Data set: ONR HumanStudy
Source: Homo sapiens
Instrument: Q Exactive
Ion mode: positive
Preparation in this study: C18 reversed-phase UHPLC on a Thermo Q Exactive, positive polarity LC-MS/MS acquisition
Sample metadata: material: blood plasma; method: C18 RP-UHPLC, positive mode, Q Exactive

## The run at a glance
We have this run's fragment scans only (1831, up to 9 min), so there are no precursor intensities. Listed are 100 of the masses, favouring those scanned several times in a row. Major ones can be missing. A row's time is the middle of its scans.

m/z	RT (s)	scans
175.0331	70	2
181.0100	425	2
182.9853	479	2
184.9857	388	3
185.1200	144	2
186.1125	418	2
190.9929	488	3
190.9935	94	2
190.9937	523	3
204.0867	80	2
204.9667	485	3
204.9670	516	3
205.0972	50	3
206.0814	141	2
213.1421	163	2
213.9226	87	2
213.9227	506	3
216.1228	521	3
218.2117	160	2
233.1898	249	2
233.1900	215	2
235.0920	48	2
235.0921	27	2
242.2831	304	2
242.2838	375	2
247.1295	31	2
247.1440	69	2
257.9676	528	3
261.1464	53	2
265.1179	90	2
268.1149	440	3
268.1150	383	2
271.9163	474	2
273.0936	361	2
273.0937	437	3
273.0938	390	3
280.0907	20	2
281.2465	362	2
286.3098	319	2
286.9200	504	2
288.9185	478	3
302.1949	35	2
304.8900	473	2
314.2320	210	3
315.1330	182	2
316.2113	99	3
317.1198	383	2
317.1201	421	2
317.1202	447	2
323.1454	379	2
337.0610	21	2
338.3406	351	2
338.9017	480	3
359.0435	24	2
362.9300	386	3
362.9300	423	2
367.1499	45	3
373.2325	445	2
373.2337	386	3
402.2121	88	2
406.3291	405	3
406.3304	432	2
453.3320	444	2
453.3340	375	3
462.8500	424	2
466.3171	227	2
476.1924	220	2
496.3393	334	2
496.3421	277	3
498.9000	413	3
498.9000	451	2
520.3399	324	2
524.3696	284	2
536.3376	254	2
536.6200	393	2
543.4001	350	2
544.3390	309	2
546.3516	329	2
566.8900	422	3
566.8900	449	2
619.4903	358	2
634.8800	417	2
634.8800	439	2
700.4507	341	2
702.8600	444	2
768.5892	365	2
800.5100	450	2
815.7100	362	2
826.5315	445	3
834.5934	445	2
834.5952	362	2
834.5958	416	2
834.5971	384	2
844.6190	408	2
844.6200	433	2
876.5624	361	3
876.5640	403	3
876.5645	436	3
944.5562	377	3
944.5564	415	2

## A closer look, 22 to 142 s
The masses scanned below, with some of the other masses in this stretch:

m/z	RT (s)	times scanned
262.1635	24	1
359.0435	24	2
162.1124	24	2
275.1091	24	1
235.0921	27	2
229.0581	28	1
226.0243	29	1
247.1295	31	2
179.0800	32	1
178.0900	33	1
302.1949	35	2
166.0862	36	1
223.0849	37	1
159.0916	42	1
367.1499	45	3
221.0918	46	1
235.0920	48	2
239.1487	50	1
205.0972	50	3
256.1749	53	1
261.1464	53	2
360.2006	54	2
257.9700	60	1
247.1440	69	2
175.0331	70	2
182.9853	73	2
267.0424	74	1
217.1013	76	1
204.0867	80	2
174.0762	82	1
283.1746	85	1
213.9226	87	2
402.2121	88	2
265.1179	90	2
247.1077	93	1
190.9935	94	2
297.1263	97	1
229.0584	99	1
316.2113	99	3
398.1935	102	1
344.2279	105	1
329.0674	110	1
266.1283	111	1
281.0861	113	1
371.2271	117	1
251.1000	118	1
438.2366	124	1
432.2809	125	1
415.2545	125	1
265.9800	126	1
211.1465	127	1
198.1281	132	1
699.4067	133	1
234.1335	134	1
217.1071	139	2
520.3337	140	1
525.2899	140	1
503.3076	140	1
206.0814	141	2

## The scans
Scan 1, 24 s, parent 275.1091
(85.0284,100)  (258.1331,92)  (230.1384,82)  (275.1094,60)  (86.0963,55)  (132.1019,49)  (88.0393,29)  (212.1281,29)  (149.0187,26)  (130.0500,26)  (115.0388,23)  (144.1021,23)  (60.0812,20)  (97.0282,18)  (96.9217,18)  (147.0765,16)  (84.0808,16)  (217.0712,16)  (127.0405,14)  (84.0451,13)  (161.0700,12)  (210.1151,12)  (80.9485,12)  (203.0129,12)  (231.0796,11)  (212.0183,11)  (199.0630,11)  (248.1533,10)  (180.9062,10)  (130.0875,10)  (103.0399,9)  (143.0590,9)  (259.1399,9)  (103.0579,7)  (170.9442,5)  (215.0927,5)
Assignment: By mass alone: 103.0399 C4H7O3+, 85.0284 C4H5O2+, 60.0812 C3H10N+. Formula: undetermined. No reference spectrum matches.

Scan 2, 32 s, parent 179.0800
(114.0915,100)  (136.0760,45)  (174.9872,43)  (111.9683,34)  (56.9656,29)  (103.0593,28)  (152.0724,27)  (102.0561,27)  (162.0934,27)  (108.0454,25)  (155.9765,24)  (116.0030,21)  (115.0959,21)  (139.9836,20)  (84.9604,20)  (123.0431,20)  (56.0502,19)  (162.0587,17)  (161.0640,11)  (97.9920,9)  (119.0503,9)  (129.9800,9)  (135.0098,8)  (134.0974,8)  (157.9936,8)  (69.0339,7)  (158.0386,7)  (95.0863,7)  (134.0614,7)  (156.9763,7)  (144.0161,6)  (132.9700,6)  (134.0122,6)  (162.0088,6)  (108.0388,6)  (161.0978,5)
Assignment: By mass alone: 136.0760 C8H10NO+, 69.0339 C4H5O+, 56.0502 C3H6N+. Formula: undetermined. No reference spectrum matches.

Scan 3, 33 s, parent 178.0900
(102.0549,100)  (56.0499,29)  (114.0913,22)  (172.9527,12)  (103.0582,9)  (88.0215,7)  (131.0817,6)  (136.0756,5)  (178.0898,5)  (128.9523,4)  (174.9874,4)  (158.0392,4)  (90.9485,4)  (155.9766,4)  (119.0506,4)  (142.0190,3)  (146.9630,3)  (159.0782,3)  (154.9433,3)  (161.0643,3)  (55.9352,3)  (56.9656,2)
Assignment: [M+H]+ of C6H12N2O4; best candidate, uncertain: Ethylenediaminediacetic acid, O=C(O)CNCCNCC(=O)O. The selected precursor is its M+1 isotope peak.

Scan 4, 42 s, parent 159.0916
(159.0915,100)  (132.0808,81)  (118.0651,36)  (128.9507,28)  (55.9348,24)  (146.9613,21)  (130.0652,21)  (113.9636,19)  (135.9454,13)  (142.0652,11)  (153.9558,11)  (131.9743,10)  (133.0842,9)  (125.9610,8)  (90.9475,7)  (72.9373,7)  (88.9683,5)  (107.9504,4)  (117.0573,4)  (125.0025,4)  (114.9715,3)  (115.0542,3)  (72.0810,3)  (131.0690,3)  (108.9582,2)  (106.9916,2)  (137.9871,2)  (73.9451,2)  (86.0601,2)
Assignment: The ion is C10H11N2+.
Peaks: 159.0915 = C10H11N2+ precursor; 142.0652 = C10H8N+ loss of NH3; 132.0808 = C9H10N+ loss of HCN; 130.0652 = C9H8N+ loss of CH3N; 118.0651 = C8H8N+ loss of C2H3N

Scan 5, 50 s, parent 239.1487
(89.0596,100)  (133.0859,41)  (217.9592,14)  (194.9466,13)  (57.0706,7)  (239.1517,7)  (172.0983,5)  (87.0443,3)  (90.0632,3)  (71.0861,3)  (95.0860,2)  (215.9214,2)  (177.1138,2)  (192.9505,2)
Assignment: Likely pentaethylene glycol, OCCOCCOCCOCCOCCO (C10H22O6, [M+H]+). Likely class: Organooxygen compounds.
Peaks: 239.1517 = C10H23O6+ precursor; 133.0859 = C6H13O3+ (piece *CCOCCOCCO); 89.0596 = C4H9O2+ (piece *CCOCCO); 57.0706 = C4H9+ loss of C6H14O6
Ranked candidates for C10H22O6 [M+H]+: 75% pentaethylene glycol, OCCOCCOCCOCCOCCO; 25% none of these

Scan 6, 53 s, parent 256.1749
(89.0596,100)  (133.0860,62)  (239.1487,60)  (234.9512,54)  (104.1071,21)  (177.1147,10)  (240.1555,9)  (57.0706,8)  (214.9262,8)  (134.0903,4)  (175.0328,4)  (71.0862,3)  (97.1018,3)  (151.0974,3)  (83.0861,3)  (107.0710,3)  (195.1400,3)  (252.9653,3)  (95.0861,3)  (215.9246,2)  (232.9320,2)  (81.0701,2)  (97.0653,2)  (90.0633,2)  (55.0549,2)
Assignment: Comes out with scan 5, and together they fit one molecule, C10H22O6, as [M+H]+ there and [M+NH4]+ here. The ion is then C10H26NO6+.
Peaks: 239.1487 = C10H23O6+ loss of NH3; 133.0860 = C6H13O3+; 89.0596 = C4H9O2+; 57.0706 = C4H9+

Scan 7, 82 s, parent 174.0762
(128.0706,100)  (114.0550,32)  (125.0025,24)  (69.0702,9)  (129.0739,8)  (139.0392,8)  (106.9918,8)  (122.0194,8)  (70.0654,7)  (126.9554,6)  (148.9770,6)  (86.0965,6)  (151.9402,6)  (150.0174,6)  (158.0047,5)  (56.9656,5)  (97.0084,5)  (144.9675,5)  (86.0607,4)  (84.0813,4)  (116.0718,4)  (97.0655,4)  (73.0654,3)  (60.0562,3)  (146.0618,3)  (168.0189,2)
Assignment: C7H12NO4+; most likely C7H11NO4 as [M+H]+. No structure assigned. Likely class: Carboxylic acids and derivatives.
Peaks: 139.0392 = C7H7O3+ loss of H2O + NH3; 128.0706 = C6H10NO2+ loss of CH2O2; 114.0550 = C5H8NO2+ loss of C2H4O2; 86.0965 = C5H12N+ loss of C2O4; 86.0607 = C4H8NO+ loss of C3H4O3; 84.0813 = C5H10N+ loss of C2H2O4; 70.0654 = C4H8N+ loss of C3H4O4; 69.0702 = C5H9+ loss of C2H3NO4

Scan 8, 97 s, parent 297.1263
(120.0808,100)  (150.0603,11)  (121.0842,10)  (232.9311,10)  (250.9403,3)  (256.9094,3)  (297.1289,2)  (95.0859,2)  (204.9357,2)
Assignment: Neutral formula C14H20N2O3S ([M+H]+); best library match H-Phe-Met-OH, SMILES CSCCC(NC(=O)C(N)Cc1ccccc1)C(=O)O.
Peaks: 297.1289 = C14H21N2O3S+ precursor; 120.0808 = C8H10N+ phenylalanine immonium

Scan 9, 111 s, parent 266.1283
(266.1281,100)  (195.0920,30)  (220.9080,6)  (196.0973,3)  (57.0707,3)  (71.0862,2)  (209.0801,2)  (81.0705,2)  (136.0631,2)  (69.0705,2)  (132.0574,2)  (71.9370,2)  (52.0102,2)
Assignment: C16H16N3O+; most likely C16H15N3O as [M+H]+. No structure assigned.
Peaks: 266.1281 = C16H16N3O+ precursor; 195.0920 = C13H11N2+ loss of C3H5NO; 81.0705 = C6H9+ loss of C10H7N3O; 69.0705 = C5H9+ loss of C11H7N3O; 57.0707 = C4H9+

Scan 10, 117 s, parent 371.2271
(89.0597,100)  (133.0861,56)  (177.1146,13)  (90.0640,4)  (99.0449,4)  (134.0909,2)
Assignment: Best structure, with high confidence: Octaethylene glycol, OCCOCCOCCOCCOCCOCCOCCOCCO (C16H34O9, [M+H]+).
Peaks: 133.0861 = C6H13O3+ (piece *CCOCCOCCO); 99.0449 = C5H7O2+; 89.0597 = C4H9O2+ (piece *CCOCCO)
Ranked candidates for C16H34O9 [M+H]+: 92% Octaethylene glycol, OCCOCCOCCOCCOCCOCCOCCOCCO; 8% none of these

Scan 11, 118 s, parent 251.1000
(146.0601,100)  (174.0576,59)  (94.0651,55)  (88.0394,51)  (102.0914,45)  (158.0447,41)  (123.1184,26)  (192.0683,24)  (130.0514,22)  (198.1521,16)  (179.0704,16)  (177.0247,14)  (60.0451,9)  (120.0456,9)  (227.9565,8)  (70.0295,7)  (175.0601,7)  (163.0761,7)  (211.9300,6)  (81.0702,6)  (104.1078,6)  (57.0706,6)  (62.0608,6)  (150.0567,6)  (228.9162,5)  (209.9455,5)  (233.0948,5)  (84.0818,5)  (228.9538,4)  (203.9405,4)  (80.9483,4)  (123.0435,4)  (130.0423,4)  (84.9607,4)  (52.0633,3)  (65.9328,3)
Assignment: By mass alone: 104.1078 C5H14NO+, 94.0651 C6H8N+, 88.0394 C3H6NO2+, 81.0702 C6H9+, 70.0295 C3H4NO+, 62.0608 C2H8NO+, 60.0451 C2H6NO+, 57.0706 C4H9+. Formula: undetermined. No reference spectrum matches.

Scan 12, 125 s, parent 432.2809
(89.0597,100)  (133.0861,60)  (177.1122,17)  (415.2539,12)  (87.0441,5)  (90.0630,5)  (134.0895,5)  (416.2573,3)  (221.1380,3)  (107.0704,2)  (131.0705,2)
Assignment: Likely Nonaethylene glycol, OCCOCCOCCOCCOCCOCCOCCOCCOCCO (C18H38O10, [M+NH4]+).
Peaks: 415.2539 = C18H39O10+ loss of NH3; 177.1122 = C8H17O4+ (piece *CCOCCOCCOCCO); 133.0861 = C6H13O3+ (piece *CCOCCOCCO); 89.0597 = C4H9O2+ (piece *CCOCCO); 87.0441 = C4H7O2+
Ranked candidates for C18H38O10 [M+NH4]+: 88% Nonaethylene glycol, OCCOCCOCCOCCOCCOCCOCCOCCOCCO; 12% none of these

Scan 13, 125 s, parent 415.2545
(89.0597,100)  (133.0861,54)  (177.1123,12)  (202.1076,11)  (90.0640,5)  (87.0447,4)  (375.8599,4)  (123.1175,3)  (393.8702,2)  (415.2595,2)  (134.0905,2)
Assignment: Elutes with scan 12, and the two masses fit one molecule, C18H38O10, as [M+NH4]+ there and [M+H]+ here. [M+H]+ of C18H38O10. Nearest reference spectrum Nonaethylene glycol, OCCOCCOCCOCCOCCOCCOCCOCCOCCO; the fit is partial, so an isomer is as likely.
Peaks: 177.1123 = C8H17O4+; 133.0861 = C6H13O3+; 89.0597 = C4H9O2+; 87.0447 = C4H7O2+

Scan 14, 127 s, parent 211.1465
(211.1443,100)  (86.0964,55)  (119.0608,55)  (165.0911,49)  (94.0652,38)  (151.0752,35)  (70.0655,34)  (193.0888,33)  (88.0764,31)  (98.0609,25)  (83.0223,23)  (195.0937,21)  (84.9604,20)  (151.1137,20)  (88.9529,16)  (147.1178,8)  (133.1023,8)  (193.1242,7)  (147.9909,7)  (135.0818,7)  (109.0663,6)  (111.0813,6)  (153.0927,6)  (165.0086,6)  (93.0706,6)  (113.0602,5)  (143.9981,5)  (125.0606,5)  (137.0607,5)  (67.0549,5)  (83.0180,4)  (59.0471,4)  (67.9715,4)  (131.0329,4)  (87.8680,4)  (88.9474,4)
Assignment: By mass alone: 147.1178 C11H15+, 137.0607 C8H9O2+, 125.0606 C7H9O2+, 113.0602 C6H9O2+, 111.0813 C7H11O+, 98.0609 C5H8NO+, 93.0706 C7H9+, 88.0764 C4H10NO+, 67.0549 C5H7+. Formula: undetermined. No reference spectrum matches.

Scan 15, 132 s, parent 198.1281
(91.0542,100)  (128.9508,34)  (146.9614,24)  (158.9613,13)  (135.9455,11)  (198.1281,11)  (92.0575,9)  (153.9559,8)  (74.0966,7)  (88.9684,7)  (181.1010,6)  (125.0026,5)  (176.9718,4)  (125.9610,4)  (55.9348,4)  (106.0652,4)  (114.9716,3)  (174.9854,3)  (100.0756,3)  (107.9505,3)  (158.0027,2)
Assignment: The ion is C14H16N+.
Peaks: 198.1281 = C14H16N+ precursor; 181.1010 = C14H13+ loss of NH3; 106.0652 = C7H8N+ loss of C7H8; 91.0542 = C7H7+ loss of C7H9N

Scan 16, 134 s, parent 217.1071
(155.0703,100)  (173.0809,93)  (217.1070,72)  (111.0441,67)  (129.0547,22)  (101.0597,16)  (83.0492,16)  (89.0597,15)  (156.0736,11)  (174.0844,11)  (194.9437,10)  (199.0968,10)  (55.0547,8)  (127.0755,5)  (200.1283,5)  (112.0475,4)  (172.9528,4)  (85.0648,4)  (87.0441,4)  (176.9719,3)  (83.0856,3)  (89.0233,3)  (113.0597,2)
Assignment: The ion is C10H17O5+.
Peaks: 217.1070 = C10H17O5+ precursor; 199.0968 = C10H15O4+ loss of H2O; 173.0809 = C8H13O4+ loss of C2H4O; 155.0703 = C8H11O3+ loss of C2H6O2; 129.0547 = C6H9O3+ loss of C4H8O2; 127.0755 = C7H11O2+ loss of C3H6O3; 111.0441 = C6H7O2+ loss of C4H10O3; 101.0597 = C5H9O2+ loss of C5H8O3; 89.0597 = C4H9O2+ loss of C6H8O3; 83.0492 = C5H7O+ loss of C5H10O4; 55.0547 = C4H7+ loss of C6H10O5

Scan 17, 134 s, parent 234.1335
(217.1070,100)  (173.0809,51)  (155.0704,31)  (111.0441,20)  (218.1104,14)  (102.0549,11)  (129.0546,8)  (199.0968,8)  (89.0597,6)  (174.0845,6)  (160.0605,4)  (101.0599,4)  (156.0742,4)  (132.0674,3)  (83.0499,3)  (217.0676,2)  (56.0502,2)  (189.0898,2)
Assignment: The ion is C10H20NO5+.
Peaks: 217.1070 = C10H17O5+ loss of NH3; 199.0968 = C10H15O4+ loss of H2O + NH3; 173.0809 = C8H13O4+ loss of C2H7NO; 160.0605 = C6H10NO4+ loss of C4H10O; 155.0704 = C8H11O3+; 129.0546 = C6H9O3+ loss of C4H11NO2; 111.0441 = C6H7O2+; 101.0599 = C5H9O2+ loss of C5H11NO3; 89.0597 = C4H9O2+ loss of C6H11NO3

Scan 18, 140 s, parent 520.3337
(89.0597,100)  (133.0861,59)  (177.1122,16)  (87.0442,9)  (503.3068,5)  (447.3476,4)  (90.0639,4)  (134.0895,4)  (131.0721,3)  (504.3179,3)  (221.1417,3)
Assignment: Putatively undecaethylene glycol (C22H46O12, [M+NH4]+): C(COCCO)OCCOCCOCCOCCOCCOCCOCCOCCOCCO.
Peaks: 503.3068 = C22H47O12+ loss of NH3; 177.1122 = C8H17O4+ (piece *CCOCCOCCOCCO); 133.0861 = C6H13O3+ (piece *CCOCCOCCO); 89.0597 = C4H9O2+ (piece *CCOCCO); 87.0442 = C4H7O2+

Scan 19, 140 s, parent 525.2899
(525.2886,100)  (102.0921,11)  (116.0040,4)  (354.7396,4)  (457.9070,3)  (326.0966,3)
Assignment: Elutes with scan 18, and together they fit one molecule, C22H46O12, as [M+NH4]+ there and [M+Na]+ here. That would make the ion C22H46NaO12+.

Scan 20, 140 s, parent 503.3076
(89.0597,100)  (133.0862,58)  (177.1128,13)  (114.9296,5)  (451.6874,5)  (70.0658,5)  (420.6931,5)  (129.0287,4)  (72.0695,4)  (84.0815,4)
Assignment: Elutes with scan 18, and the two masses fit one molecule, C22H46O12, as [M+NH4]+ there and [M+H]+ here. Likely undecaethylene glycol, OCCOCCOCCOCCOCCOCCOCCOCCOCCOCCOCCO (C22H46O12, [M+H]+). This scan alone may not settle the call.
Peaks: 177.1128 = C8H17O4+ (piece *CCOCCOCCOCCO); 133.0862 = C6H13O3+ (piece *CCOCCOCCO); 89.0597 = C4H9O2+ (piece *CCOCCO)
Ranked candidates for C22H46O12 [M+H]+: 89% undecaethylene glycol, OCCOCCOCCOCCOCCOCCOCCOCCOCCOCCOCCO; 11% none of these

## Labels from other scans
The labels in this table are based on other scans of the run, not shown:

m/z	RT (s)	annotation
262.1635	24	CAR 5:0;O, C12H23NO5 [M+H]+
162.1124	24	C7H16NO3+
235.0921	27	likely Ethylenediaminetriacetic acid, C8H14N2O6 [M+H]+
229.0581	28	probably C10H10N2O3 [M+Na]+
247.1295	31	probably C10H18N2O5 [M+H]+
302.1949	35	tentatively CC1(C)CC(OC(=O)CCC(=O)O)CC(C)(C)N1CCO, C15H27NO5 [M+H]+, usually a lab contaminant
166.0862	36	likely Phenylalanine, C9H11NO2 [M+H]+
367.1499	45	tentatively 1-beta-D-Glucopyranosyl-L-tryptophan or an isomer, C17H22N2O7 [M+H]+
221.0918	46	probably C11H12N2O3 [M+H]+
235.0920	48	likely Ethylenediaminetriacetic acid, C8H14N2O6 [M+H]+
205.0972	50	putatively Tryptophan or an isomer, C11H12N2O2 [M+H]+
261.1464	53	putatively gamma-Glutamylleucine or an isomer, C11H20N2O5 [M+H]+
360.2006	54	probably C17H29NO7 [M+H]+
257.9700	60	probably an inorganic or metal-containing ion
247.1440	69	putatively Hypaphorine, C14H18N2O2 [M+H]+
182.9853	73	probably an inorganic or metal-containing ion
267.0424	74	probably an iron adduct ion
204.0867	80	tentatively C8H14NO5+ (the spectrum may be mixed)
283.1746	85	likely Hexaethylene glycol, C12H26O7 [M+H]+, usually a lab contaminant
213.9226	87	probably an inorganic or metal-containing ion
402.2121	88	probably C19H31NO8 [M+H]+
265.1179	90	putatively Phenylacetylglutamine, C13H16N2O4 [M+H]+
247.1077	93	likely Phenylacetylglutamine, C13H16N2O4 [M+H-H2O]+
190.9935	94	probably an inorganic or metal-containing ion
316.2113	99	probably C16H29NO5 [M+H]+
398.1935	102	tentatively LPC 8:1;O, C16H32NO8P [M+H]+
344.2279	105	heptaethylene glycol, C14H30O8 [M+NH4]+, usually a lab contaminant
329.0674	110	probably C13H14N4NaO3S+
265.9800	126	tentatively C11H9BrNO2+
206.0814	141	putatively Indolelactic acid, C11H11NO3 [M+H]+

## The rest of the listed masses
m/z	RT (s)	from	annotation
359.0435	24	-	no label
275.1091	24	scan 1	no label
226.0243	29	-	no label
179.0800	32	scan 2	no label
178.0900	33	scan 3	perhaps an isotope peak of C6H13N2O4+
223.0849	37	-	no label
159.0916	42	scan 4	C10H11N2+
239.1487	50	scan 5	likely pentaethylene glycol, C10H22O6 [M+H]+, usually a lab contaminant
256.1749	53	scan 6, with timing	probably [M+NH4]+ of the molecule that gives 239.1487 (likely pentaethylene glycol), usually a lab contaminant
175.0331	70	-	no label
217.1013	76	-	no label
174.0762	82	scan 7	probably C7H11NO4 [M+H]+
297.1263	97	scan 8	putatively H-Phe-Met-OH, C14H20N2O3S [M+H]+
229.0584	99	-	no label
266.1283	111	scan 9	probably C16H15N3O [M+H]+
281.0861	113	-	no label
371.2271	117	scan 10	Octaethylene glycol, C16H34O9 [M+H]+, usually a lab contaminant
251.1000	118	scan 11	no label
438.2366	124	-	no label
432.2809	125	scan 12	likely Nonaethylene glycol, C18H38O10 [M+NH4]+, usually a lab contaminant
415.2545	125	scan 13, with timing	probably [M+H]+ of the molecule that gives 432.2809 (likely Nonaethylene glycol), usually a lab contaminant
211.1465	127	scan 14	no label
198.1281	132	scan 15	C14H16N+
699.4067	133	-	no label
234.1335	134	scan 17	C10H20NO5+
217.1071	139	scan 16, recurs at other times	C10H17O5+ (perhaps background, or a peak's tail)
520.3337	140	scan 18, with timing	probably [M+NH4]+ of the molecule that gives 503.3076 (likely undecaethylene glycol), usually a lab contaminant
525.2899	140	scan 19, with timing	probably [M+Na]+ of the molecule that gives 503.3076 (likely undecaethylene glycol), usually a lab contaminant
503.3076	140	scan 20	likely undecaethylene glycol, C22H46O12 [M+H]+, usually a lab contaminant

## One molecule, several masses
- At 50 s, 2 masses probably come from one molecule, likely pentaethylene glycol (C10H22O6), usually a lab contaminant: 239.1487 [M+H]+ and 256.1749 [M+NH4]+.
- At 125 s, 2 masses probably come from one molecule, likely Nonaethylene glycol (C18H38O10), usually a lab contaminant: 432.2809 [M+NH4]+ and 415.2545 [M+H]+.
- At 140 s, 3 masses probably come from one molecule, likely undecaethylene glycol (C22H46O12), usually a lab contaminant: 503.3076 [M+H]+, 525.2899 [M+Na]+ and 520.3337 [M+NH4]+.